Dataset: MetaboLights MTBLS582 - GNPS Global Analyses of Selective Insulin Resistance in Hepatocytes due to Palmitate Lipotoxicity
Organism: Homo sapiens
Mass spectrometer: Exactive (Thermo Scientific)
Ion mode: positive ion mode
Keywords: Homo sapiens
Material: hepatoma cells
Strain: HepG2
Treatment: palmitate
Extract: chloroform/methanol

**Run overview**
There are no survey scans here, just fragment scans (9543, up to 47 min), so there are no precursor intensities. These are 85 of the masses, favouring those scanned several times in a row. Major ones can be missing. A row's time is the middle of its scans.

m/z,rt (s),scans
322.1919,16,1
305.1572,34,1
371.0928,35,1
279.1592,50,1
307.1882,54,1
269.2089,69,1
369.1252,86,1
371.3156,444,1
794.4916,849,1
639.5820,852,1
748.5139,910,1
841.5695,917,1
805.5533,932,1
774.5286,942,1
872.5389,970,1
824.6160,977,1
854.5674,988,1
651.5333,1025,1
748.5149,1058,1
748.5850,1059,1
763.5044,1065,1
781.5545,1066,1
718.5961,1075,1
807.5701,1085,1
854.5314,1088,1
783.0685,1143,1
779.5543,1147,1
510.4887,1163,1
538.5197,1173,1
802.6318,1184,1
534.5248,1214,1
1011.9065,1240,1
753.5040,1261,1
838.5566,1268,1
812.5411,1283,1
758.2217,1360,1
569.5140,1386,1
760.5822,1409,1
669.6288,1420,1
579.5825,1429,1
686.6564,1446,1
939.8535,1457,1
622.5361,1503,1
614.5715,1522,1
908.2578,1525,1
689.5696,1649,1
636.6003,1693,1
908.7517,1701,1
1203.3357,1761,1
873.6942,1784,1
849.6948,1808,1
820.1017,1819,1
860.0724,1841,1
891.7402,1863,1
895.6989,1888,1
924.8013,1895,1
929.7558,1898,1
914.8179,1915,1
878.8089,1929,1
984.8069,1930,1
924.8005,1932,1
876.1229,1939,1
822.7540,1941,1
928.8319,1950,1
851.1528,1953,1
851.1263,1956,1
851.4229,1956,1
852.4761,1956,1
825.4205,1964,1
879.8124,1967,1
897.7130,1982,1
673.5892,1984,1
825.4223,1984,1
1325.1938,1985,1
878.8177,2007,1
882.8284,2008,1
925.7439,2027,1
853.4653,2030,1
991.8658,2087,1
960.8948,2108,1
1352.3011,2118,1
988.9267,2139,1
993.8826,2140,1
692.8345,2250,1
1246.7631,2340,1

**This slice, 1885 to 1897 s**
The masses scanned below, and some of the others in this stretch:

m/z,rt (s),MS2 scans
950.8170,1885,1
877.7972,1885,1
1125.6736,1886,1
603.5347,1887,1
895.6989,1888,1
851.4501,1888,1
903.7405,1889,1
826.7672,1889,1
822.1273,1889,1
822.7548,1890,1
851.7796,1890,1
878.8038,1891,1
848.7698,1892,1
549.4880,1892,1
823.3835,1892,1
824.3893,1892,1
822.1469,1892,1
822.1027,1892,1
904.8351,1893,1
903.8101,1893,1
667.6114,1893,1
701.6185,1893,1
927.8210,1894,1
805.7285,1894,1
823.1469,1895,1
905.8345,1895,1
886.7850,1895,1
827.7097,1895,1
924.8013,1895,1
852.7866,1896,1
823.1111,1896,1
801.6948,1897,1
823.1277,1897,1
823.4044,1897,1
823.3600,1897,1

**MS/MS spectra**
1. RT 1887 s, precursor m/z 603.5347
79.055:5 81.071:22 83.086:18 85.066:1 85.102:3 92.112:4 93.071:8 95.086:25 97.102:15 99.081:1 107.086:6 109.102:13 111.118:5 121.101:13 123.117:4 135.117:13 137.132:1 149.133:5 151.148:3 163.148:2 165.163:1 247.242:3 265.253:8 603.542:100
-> Precursor ion composition C39H71O4+; no structure assigned.
Peaks: 603.542 precursor; 265.253 C18H33O+; 163.148 C12H19+; 151.148 C11H19+; 149.133 C11H17+; 137.132 C10H17+; 135.117 C10H15+; 123.117 C9H15+; 121.101 C9H13+; 111.118 C8H15+; 109.102 C8H13+; 107.086 C8H11+; 99.081 C6H11O+; 97.102 C7H13+; 95.086 C7H11+; 93.071 C7H9+; 85.102 C6H13+; 85.066 C5H9O+; 83.086 C6H11+; 81.071 C6H9+; 79.055 C6H7+

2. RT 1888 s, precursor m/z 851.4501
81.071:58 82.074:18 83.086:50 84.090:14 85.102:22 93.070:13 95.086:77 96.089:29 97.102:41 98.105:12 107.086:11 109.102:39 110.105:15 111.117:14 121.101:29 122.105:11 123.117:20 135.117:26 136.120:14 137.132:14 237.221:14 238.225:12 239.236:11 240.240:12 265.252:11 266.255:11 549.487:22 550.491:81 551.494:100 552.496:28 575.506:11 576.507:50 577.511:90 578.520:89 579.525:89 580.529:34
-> Fragments with one fitting formula: 135.117 C10H15+, 123.117 C9H15+, 121.101 C9H13+, 111.117 C8H15+, 109.102 C8H13+, 107.086 C8H11+, 97.102 C7H13+, 95.086 C7H11+, 93.070 C7H9+, 85.102 C6H13+, 83.086 C6H11+, 81.071 C6H9+.

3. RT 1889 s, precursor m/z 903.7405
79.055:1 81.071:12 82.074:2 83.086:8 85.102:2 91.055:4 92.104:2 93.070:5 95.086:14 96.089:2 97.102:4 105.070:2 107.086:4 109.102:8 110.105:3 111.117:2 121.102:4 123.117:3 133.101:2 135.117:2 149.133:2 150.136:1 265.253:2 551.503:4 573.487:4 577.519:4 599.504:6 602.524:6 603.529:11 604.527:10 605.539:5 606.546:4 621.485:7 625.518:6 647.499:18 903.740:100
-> Composition C57H100NaO6+; not identified further. Class: Glycerolipids.
Peaks: 903.740 precursor; 625.518 C39H70NaO4+; 577.519 C35H70NaO4+; 573.487 C35H66NaO4+; 551.503 C33H68NaO4+; 265.253 C18H33O+; 149.133 C11H17+; 135.117 C10H15+; 133.101 C10H13+; 123.117 C9H15+; 121.102 C9H13+; 111.117 C8H15+; 109.102 C8H13+; 107.086 C8H11+; 105.070 C8H9+; 97.102 C7H13+; 95.086 C7H11+; 93.070 C7H9+; 91.055 C7H7+; 85.102 C6H13+; 83.086 C6H11+; 81.071 C6H9+; 79.055 C6H7+

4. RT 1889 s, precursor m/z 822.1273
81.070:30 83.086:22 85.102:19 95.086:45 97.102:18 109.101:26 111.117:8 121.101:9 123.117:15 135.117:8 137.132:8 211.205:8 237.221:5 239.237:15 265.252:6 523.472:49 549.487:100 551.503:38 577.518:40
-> Fragments with one fitting formula: 123.117 C9H15+, 121.101 C9H13+, 111.117 C8H15+, 109.101 C8H13+, 97.102 C7H13+, 95.086 C7H11+, 85.102 C6H13+, 83.086 C6H11+, 81.070 C6H9+.

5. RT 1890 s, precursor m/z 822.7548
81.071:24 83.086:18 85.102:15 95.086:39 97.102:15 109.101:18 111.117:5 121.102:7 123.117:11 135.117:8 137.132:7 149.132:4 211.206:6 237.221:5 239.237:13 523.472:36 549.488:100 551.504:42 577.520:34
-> Level 3: TG 48:1 | C51H96O6 | [M+NH4]+.
Peaks: 577.520 C37H69O4+; 211.206 C14H27O+; 149.132 C11H17+; 137.132 C10H17+; 135.117 C10H15+; 123.117 C9H15+; 121.102 C9H13+; 111.117 C8H15+; 109.101 C8H13+; 97.102 C7H13+; 95.086 C7H11+; 85.102 C6H13+; 83.086 C6H11+; 81.071 C6H9+

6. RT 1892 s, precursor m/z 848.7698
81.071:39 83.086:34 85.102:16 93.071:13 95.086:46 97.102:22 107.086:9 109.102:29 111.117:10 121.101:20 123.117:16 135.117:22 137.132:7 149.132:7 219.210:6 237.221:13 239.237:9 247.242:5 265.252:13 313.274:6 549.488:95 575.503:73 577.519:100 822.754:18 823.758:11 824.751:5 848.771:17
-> triacylglycerol; TG 50:2; C53H98O6; [M+NH4]+.
Peaks: 848.771 precursor; 313.274 C19H37O3+; 247.242 C18H31+; 237.221 C16H29O+; 149.132 C11H17+; 137.132 C10H17+; 135.117 C10H15+; 123.117 C9H15+; 121.101 C9H13+; 111.117 C8H15+; 109.102 C8H13+; 107.086 C8H11+; 97.102 C7H13+; 95.086 C7H11+; 93.071 C7H9+; 85.102 C6H13+; 83.086 C6H11+; 81.071 C6H9+

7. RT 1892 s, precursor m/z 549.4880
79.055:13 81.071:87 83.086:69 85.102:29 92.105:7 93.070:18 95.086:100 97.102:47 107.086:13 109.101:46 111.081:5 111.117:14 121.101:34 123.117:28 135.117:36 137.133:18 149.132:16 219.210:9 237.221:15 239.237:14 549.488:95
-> Ion C35H65O4+, likely [M+H-H2O]+ of C35H66O5; structure open. Class: Glycerolipids.
Peaks: 549.488 precursor; 149.132 C11H17+; 137.133 C10H17+; 135.117 C10H15+; 123.117 C9H15+; 121.101 C9H13+; 111.117 C8H15+; 111.081 C7H11O+; 109.101 C8H13+; 107.086 C8H11+; 97.102 C7H13+; 95.086 C7H11+; 93.070 C7H9+; 85.102 C6H13+; 83.086 C6H11+; 81.071 C6H9+; 79.055 C6H7+

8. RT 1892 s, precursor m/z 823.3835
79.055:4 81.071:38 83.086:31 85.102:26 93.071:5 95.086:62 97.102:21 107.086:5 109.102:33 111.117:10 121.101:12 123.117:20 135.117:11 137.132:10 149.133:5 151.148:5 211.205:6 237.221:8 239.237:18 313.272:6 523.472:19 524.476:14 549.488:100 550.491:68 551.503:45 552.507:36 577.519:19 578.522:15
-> Fragments with one fitting formula: 135.117 C10H15+, 123.117 C9H15+, 121.101 C9H13+, 111.117 C8H15+, 109.102 C8H13+, 97.102 C7H13+, 95.086 C7H11+, 85.102 C6H13+, 83.086 C6H11+, 81.071 C6H9+.

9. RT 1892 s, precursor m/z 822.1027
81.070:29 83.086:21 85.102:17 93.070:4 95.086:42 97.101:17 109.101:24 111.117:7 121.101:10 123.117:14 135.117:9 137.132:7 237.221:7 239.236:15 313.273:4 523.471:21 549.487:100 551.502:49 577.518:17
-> Fragments with one fitting formula: 111.117 C8H15+, 109.101 C8H13+, 97.101 C7H13+, 95.086 C7H11+, 85.102 C6H13+, 83.086 C6H11+, 81.070 C6H9+.

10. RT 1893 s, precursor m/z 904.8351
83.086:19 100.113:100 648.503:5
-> Composition C57H110NO6+; not identified further.
Peaks: 83.086 C6H11+

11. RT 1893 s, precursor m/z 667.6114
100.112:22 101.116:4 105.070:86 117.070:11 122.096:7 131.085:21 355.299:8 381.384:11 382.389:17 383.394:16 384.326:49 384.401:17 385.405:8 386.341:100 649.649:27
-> Fragments with one fitting formula: 122.096 C8H12N+, 117.070 C9H9+, 105.070 C8H9+, 100.112 C6H14N+.

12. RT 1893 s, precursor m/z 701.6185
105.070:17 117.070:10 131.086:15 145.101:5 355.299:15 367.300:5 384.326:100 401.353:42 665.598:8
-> Ion formula probably C44H81N2O4+. Class: Fatty Acyls.
Peaks: 145.101 C11H13+; 131.086 C10H11+; 117.070 C9H9+; 105.070 C8H9+
Candidates for C44H80N2O4 [M+H]+, with the chance of each: CCCCCCC(O)CCCCCCCCCCC(=O)NCc1cccc(CNC(=O)CCCCCCCCCCC(O)CCCCCC)c1: 0.42; other: 0.58

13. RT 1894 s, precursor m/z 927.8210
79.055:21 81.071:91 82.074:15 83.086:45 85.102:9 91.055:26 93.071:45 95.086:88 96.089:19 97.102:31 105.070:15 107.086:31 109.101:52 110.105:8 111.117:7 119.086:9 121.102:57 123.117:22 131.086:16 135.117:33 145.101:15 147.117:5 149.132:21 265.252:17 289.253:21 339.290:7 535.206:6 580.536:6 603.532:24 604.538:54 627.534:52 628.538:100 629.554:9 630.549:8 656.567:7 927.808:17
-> Composition C59H108NO6+; not identified further. Class: Glycerolipids. What was isolated is the M+1 isotope of that ion.

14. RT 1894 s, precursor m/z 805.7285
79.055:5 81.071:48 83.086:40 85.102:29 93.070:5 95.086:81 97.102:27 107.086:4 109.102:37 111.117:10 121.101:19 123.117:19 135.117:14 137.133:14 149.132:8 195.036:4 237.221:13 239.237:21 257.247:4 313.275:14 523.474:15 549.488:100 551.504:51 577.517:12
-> Elutes with scan 5, and the two masses fit one molecule, C51H96O6, as [M+NH4]+ there and [M+H]+ here. The ion is then C51H97O6+.
Peaks: 551.504 C35H67O4+; 523.474 C33H63O4+; 313.275 C19H37O3+; 149.132 C11H17+; 137.133 C10H17+; 135.117 C10H15+; 123.117 C9H15+; 121.101 C9H13+; 111.117 C8H15+; 109.102 C8H13+; 107.086 C8H11+; 97.102 C7H13+; 95.086 C7H11+; 93.070 C7H9+; 85.102 C6H13+; 83.086 C6H11+; 81.071 C6H9+; 79.055 C6H7+

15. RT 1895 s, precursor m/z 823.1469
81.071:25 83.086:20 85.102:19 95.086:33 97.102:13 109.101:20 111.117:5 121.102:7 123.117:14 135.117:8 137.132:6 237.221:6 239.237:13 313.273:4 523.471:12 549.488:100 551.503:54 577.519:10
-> Fragments with one fitting formula: 135.117 C10H15+, 123.117 C9H15+, 121.102 C9H13+, 111.117 C8H15+, 109.101 C8H13+, 97.102 C7H13+, 95.086 C7H11+, 85.102 C6H13+, 83.086 C6H11+, 81.071 C6H9+.

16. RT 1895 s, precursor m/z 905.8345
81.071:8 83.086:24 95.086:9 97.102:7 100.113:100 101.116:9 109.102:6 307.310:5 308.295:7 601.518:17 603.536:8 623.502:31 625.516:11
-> Ion formula probably C57H110NO6+. What was isolated is the M+1 isotope of that ion.

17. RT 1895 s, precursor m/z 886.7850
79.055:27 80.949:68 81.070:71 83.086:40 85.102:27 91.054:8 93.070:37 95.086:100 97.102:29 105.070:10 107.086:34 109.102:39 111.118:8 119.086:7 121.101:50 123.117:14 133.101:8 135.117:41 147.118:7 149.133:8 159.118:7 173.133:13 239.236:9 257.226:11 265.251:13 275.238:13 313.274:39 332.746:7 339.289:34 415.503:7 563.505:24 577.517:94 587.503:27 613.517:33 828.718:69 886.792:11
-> Ion C56H104NO6+, likely [M+NH4]+ of C56H100O6; structure open. Class: Glycerolipids.
Peaks: 886.792 precursor; 563.505 C36H67O4+; 313.274 C19H37O3+; 275.238 C19H31O+; 173.133 C13H17+; 159.118 C12H15+; 149.133 C11H17+; 147.118 C11H15+; 135.117 C10H15+; 133.101 C10H13+; 123.117 C9H15+; 121.101 C9H13+; 119.086 C9H11+; 111.118 C8H15+; 109.102 C8H13+; 107.086 C8H11+; 105.070 C8H9+; 97.102 C7H13+; 95.086 C7H11+; 93.070 C7H9+; 91.054 C7H7+; 85.102 C6H13+; 83.086 C6H11+; 81.070 C6H9+; 79.055 C6H7+

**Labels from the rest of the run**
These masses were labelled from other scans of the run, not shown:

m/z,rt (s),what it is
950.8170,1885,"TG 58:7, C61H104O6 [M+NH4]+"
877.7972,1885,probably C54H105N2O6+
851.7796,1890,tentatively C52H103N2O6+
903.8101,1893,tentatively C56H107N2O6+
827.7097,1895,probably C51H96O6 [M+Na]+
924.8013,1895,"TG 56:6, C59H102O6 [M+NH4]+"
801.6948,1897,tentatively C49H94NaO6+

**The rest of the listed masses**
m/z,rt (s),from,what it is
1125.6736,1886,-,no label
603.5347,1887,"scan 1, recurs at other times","C39H71O4+ (perhaps background, or a peak's tail)"
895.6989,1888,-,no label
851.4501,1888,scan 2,no label
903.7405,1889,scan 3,C57H100NaO6+
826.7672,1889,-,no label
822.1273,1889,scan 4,no label
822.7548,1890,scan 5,"TG 48:1, C51H96O6 [M+NH4]+"
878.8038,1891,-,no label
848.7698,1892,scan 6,"TG 50:2, C53H98O6 [M+NH4]+"
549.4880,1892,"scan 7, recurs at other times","probably C35H66O5 [M+H-H2O]+ (perhaps background, or a peak's tail)"
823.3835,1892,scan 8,no label
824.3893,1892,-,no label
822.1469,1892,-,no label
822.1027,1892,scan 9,no label
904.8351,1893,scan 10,C57H110NO6+
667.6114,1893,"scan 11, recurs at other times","no label (perhaps background, or a peak's tail)"
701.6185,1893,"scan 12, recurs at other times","tentatively C44H81N2O4+ (perhaps background, or a peak's tail)"
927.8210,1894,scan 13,perhaps an isotope peak of C59H108NO6+
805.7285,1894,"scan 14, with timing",probably [M+H]+ of the molecule that gives 822.7548 (TG 48:1)
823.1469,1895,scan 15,no label
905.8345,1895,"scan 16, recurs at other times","perhaps an isotope peak of C57H110NO6+ (perhaps background, or a peak's tail)"
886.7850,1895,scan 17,probably C56H100O6 [M+NH4]+
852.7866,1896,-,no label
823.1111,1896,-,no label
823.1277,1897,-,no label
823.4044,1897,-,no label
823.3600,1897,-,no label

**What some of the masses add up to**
- At 1890 s, 2 masses probably come from one molecule, TG 48:1 (C51H96O6): 822.7548 [M+NH4]+ and 805.7285 [M+H]+.